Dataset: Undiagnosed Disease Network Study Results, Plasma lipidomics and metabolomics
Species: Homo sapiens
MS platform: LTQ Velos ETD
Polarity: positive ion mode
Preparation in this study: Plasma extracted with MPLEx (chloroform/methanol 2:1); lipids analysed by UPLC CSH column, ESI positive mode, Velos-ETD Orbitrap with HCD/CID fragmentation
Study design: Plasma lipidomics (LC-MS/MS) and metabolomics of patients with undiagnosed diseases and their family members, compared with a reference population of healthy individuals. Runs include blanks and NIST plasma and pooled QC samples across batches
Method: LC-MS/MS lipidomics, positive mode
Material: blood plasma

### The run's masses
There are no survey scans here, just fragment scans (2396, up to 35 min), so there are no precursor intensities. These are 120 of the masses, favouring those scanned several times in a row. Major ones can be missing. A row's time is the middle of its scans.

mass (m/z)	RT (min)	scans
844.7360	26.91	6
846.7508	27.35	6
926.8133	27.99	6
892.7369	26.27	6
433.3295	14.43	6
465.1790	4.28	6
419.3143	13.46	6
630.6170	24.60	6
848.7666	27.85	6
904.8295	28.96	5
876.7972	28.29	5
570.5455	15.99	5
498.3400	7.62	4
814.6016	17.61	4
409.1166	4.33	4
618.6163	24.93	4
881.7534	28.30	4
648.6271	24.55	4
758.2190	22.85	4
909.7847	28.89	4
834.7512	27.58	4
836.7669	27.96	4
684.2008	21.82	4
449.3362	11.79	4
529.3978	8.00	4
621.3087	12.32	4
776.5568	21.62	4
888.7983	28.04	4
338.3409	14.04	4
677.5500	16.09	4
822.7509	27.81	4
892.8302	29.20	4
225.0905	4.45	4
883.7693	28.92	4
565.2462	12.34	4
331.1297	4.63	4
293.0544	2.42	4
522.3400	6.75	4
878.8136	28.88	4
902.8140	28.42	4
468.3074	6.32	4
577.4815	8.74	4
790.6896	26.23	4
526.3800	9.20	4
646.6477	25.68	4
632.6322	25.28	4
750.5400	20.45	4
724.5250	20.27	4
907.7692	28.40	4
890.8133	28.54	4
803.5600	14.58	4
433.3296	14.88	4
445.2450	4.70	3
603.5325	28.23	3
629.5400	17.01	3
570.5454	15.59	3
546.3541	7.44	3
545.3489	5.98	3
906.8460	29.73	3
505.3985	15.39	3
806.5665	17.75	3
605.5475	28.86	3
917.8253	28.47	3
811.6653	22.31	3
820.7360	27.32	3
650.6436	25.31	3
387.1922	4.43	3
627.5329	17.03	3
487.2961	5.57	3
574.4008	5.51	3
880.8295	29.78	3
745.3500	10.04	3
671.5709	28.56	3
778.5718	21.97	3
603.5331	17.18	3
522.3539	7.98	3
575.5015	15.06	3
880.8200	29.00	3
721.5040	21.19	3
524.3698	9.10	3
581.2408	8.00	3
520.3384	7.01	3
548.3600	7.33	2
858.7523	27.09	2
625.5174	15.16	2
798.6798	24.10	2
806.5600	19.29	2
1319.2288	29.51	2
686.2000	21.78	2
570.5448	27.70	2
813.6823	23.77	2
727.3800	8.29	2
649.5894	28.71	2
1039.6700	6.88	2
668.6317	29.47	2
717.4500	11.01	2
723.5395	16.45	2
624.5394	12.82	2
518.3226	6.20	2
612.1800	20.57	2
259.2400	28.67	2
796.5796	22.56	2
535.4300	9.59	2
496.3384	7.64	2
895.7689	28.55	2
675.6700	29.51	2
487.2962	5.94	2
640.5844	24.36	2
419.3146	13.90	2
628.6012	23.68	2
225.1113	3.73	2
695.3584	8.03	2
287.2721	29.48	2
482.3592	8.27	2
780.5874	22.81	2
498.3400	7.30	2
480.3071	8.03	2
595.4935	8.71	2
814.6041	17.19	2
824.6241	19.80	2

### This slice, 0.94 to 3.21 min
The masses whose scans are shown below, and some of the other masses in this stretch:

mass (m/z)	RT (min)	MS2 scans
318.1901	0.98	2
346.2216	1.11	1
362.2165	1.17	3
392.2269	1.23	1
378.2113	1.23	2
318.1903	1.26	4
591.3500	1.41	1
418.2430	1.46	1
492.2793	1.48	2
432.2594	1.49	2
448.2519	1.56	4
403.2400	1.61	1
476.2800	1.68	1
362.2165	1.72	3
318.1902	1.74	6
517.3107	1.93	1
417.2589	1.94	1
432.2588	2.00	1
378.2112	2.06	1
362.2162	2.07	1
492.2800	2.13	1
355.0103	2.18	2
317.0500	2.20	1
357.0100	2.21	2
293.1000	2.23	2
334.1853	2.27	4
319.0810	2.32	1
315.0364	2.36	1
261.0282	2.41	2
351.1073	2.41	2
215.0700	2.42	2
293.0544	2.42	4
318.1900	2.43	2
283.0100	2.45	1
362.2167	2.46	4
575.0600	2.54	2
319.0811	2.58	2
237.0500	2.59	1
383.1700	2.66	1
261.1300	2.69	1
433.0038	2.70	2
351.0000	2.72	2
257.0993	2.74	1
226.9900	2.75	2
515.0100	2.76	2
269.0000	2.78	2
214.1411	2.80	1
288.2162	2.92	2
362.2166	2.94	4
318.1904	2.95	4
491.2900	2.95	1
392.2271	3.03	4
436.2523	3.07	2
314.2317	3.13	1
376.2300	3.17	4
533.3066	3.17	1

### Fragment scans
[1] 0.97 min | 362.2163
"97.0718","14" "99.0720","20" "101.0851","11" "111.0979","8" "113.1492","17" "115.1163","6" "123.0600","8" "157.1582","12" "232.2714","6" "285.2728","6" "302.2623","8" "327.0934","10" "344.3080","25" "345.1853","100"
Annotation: Ion formula C17H32NO7+; adduct and structure open. A better scan would help confirm this.

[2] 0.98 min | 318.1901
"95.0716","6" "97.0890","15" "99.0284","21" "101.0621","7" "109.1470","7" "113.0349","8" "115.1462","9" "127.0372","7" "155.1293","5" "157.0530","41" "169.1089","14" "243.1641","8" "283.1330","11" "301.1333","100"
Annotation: Ion formula C15H28NO6+; adduct and structure open. A better scan would help confirm this.

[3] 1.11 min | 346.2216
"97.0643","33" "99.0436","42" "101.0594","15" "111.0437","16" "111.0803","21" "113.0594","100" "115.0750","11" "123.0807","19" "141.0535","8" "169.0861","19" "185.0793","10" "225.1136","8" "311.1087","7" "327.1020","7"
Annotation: C17H32NO6+; most likely C17H28O6 as [M+NH4]+. No structure assigned. Estimated probability 0.73.
Fragment ions:
- 169.0861 = C9H13O3+
- 141.0535 = C7H9O3+
- 123.0807 = C8H11O+
- 115.0750 = C6H11O2+
- 113.0594 = C6H9O2+
- 111.0803 = C7H11O+
- 111.0437 = C6H7O2+
- 101.0594 = C5H9O2+
- 99.0436 = C5H7O2+
- 97.0643 = C6H9O+

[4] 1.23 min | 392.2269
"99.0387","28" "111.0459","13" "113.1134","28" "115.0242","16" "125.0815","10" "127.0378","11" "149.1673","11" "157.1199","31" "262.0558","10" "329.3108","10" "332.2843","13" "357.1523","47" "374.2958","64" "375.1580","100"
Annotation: By mass alone: 125.0815 C5H9N4+.

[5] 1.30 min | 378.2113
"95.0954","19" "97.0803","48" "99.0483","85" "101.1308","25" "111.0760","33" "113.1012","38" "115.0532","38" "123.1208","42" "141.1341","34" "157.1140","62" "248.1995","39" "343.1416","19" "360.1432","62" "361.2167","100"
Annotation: Unknown.

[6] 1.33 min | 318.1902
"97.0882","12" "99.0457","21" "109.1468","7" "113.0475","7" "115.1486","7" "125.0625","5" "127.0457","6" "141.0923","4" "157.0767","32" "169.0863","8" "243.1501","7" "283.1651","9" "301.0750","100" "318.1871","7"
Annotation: Ion formula C15H28NO6+; adduct and structure open. A better scan would help confirm this. Much of the strong signal is not assigned to this ion.

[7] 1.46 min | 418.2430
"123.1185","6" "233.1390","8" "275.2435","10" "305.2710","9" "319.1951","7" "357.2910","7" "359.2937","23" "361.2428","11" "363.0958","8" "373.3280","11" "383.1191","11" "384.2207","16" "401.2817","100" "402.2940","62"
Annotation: Ion formula probably C20H36NO8+. A better scan would help confirm this. Much of the strong signal is not assigned to this ion.

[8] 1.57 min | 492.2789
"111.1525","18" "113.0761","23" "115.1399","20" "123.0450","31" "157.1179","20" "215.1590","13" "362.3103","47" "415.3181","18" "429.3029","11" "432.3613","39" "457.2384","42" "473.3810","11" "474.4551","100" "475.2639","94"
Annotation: Ion formula C23H42NO10+; adduct and structure open. A better scan would help confirm this. Much of the strong signal is not assigned to this ion.

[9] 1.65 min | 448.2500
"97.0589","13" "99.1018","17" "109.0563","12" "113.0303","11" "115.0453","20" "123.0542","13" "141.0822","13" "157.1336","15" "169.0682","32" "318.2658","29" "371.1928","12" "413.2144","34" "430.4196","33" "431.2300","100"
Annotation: Precursor loses H2O + NH3 to 413.2144. By mass alone: 157.1336 C8H17N2O+.

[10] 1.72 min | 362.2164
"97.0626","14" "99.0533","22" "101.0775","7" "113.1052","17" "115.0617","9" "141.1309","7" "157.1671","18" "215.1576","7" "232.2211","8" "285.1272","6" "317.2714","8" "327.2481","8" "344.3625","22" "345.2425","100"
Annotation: Ion formula C17H32NO7+; adduct and structure open. A better scan would help confirm this. Much of the strong signal is not assigned to this ion.

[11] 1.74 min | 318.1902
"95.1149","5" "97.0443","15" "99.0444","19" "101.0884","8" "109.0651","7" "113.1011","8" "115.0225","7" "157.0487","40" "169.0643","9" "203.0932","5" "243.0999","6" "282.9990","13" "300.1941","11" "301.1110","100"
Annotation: Ion formula C15H28NO6+; adduct and structure open. A better scan would help confirm this. Much of the strong signal is not assigned to this ion.

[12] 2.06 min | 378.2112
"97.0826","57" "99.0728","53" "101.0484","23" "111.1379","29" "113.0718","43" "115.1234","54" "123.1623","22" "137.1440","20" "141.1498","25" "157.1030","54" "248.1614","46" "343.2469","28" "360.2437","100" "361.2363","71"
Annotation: By mass alone: 115.1234 C6H15N2+.

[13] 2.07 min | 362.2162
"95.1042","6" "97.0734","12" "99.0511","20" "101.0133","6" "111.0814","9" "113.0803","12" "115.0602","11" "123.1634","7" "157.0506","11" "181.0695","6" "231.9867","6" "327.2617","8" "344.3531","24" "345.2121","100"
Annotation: Ion formula C17H32NO7+; adduct and structure open. A better scan would help confirm this.

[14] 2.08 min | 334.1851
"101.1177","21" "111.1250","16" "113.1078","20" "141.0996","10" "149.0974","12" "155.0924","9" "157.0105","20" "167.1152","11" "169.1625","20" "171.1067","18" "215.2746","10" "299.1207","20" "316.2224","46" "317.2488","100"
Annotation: Ion formula C15H28NO7+; adduct and structure open. A better scan would help confirm this. Much of the strong signal is not assigned to this ion.

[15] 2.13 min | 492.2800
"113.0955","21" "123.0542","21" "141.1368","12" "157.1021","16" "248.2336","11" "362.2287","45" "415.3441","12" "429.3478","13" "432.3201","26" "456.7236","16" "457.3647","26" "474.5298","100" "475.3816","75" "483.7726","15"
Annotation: Ion formula probably C23H42NO10+. A better scan would help confirm this. Much of the strong signal is not assigned to this ion.

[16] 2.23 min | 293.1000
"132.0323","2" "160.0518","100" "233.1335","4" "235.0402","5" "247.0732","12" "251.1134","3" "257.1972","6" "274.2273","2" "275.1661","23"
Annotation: Tentative formulas, best first: C15H17O6+ 0.10.

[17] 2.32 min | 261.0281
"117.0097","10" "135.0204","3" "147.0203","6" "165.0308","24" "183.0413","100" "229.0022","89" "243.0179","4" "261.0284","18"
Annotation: Likely metal adduct ion. Estimated probability 0.72.

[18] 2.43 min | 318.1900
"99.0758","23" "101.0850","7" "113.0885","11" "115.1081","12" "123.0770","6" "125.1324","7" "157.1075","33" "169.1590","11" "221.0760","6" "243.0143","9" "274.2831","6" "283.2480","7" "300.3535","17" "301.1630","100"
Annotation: C15H28NO6+; most likely C15H24O6 as [M+NH4]+. No structure assigned. A better scan would help confirm this. Estimated probability 0.87.
Fragment ions:
- 301.1630 = C15H25O6+ (NH3 lost)
- 169.1590 = C11H21O+
- 125.1324 = C9H17+

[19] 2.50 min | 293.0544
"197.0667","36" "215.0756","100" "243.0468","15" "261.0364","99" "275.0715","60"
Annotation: Likely inorganic or metal-containing ion. A better scan would help confirm this. Estimated probability 0.78.

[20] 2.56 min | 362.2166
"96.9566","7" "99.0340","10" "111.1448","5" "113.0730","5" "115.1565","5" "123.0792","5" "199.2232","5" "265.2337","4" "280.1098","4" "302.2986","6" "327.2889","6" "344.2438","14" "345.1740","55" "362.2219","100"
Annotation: Ion formula C17H32NO7+; adduct and structure open. A better scan would help confirm this.

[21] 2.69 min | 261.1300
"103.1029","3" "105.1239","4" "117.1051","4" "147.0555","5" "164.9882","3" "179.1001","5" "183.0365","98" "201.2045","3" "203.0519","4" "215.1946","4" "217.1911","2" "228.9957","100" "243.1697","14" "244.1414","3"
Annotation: Ion formula C10H22NaO6+; adduct and structure open. This ion alone may not settle the call.

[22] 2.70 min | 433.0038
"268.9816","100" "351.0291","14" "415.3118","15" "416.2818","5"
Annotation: Likely salt cluster ion: C10H15O10Na6+. A better scan would help confirm this. Estimated probability 0.85.

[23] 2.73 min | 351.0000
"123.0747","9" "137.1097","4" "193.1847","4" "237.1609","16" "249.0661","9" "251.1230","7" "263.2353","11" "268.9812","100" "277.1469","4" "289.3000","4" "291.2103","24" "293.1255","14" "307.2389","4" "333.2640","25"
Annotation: Likely salt cluster ion: C8H12O8Na5+. A better scan would help confirm this. Estimated probability 0.86.

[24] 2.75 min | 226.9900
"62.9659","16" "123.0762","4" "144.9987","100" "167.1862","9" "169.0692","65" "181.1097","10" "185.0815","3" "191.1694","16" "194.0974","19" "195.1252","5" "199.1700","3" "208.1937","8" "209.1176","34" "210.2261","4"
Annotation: Likely inorganic or metal-containing ion. A better scan would help confirm this. Estimated probability 0.75.

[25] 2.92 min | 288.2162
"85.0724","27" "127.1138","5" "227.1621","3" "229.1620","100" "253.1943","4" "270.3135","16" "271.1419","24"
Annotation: Ion formula probably C15H30NO4+.

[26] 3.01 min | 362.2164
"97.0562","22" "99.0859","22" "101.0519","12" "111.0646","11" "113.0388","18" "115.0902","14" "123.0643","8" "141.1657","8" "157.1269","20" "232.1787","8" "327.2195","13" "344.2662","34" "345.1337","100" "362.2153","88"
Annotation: Ion formula C17H32NO7+; adduct and structure open. A better scan would help confirm this. Much of the strong signal is not assigned to this ion.

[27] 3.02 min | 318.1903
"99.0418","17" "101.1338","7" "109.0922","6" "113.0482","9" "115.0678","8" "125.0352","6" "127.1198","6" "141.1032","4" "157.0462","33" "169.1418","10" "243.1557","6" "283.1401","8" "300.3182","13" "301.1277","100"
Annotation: Ion formula C15H28NO6+; adduct and structure open. A better scan would help confirm this. Much of the strong signal is not assigned to this ion.

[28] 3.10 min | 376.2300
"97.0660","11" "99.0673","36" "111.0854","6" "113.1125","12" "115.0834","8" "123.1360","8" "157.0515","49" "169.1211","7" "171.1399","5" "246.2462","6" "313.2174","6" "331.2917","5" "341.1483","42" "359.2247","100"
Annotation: Ion formula probably C18H34NO7+. A better scan would help confirm this.

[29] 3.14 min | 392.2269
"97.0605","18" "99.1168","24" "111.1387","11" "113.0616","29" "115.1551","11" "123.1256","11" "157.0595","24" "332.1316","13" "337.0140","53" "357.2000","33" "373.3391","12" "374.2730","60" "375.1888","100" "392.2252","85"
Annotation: By mass alone: 99.1168 C7H15+.

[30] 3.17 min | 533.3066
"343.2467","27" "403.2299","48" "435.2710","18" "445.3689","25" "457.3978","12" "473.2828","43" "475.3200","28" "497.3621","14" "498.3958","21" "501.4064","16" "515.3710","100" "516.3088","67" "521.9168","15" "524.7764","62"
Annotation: Ion formula probably C28H46NaO8+.

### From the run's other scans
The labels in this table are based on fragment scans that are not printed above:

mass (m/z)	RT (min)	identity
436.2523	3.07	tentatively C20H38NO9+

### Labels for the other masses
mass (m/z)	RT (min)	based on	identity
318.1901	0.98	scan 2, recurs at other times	probably C15H28NO6+ (perhaps background, or a peak's tail)
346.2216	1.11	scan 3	probably C17H28O6 [M+NH4]+
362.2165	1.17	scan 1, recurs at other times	probably C17H32NO7+ (perhaps background, or a peak's tail)
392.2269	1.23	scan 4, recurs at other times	unknown (perhaps background, or a peak's tail)
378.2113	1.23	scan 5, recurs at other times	unknown (perhaps background, or a peak's tail)
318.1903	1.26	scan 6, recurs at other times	probably C15H28NO6+ (the spectrum may be mixed) (perhaps background, or a peak's tail)
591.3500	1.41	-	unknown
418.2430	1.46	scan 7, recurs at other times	tentatively C20H36NO8+ (the spectrum may be mixed) (perhaps background, or a peak's tail)
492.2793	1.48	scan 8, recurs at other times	probably C23H42NO10+ (the spectrum may be mixed) (perhaps background, or a peak's tail)
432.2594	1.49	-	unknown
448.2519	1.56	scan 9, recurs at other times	unknown (perhaps background, or a peak's tail)
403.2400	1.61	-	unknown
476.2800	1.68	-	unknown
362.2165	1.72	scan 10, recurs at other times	probably C17H32NO7+ (the spectrum may be mixed) (perhaps background, or a peak's tail)
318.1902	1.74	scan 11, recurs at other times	probably C15H28NO6+ (the spectrum may be mixed) (perhaps background, or a peak's tail)
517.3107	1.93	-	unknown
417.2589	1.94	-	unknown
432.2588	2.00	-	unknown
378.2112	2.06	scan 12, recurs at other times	unknown (perhaps background, or a peak's tail)
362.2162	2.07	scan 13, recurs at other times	probably C17H32NO7+ (perhaps background, or a peak's tail)
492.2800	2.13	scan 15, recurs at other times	tentatively C23H42NO10+ (the spectrum may be mixed) (perhaps background, or a peak's tail)
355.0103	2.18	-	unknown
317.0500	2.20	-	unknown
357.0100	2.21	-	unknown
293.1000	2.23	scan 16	unknown
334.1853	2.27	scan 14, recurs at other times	probably C15H28NO7+ (the spectrum may be mixed) (perhaps background, or a peak's tail)
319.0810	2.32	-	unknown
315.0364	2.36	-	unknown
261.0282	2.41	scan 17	probably a metal adduct ion
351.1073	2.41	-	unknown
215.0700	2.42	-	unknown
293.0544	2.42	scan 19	probably an inorganic or metal-containing ion
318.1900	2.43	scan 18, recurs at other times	probably C15H24O6 [M+NH4]+ (perhaps background, or a peak's tail)
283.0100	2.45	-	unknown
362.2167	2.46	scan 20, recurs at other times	probably C17H32NO7+ (perhaps background, or a peak's tail)
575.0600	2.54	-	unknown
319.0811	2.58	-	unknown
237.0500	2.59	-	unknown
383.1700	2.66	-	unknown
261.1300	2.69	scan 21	probably C10H22NaO6+
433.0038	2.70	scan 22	probably a salt cluster ion
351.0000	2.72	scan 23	probably a salt cluster ion
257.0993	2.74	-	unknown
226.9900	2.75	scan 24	probably an inorganic or metal-containing ion
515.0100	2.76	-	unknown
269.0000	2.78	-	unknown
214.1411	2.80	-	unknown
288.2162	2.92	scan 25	tentatively C15H30NO4+
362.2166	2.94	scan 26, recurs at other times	probably C17H32NO7+ (the spectrum may be mixed) (perhaps background, or a peak's tail)
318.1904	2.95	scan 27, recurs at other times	probably C15H28NO6+ (the spectrum may be mixed) (perhaps background, or a peak's tail)
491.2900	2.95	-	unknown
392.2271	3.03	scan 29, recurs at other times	unknown (perhaps background, or a peak's tail)
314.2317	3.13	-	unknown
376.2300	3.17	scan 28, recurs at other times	tentatively C18H34NO7+ (perhaps background, or a peak's tail)
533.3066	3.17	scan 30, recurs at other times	tentatively C28H46NaO8+ (perhaps background, or a peak's tail)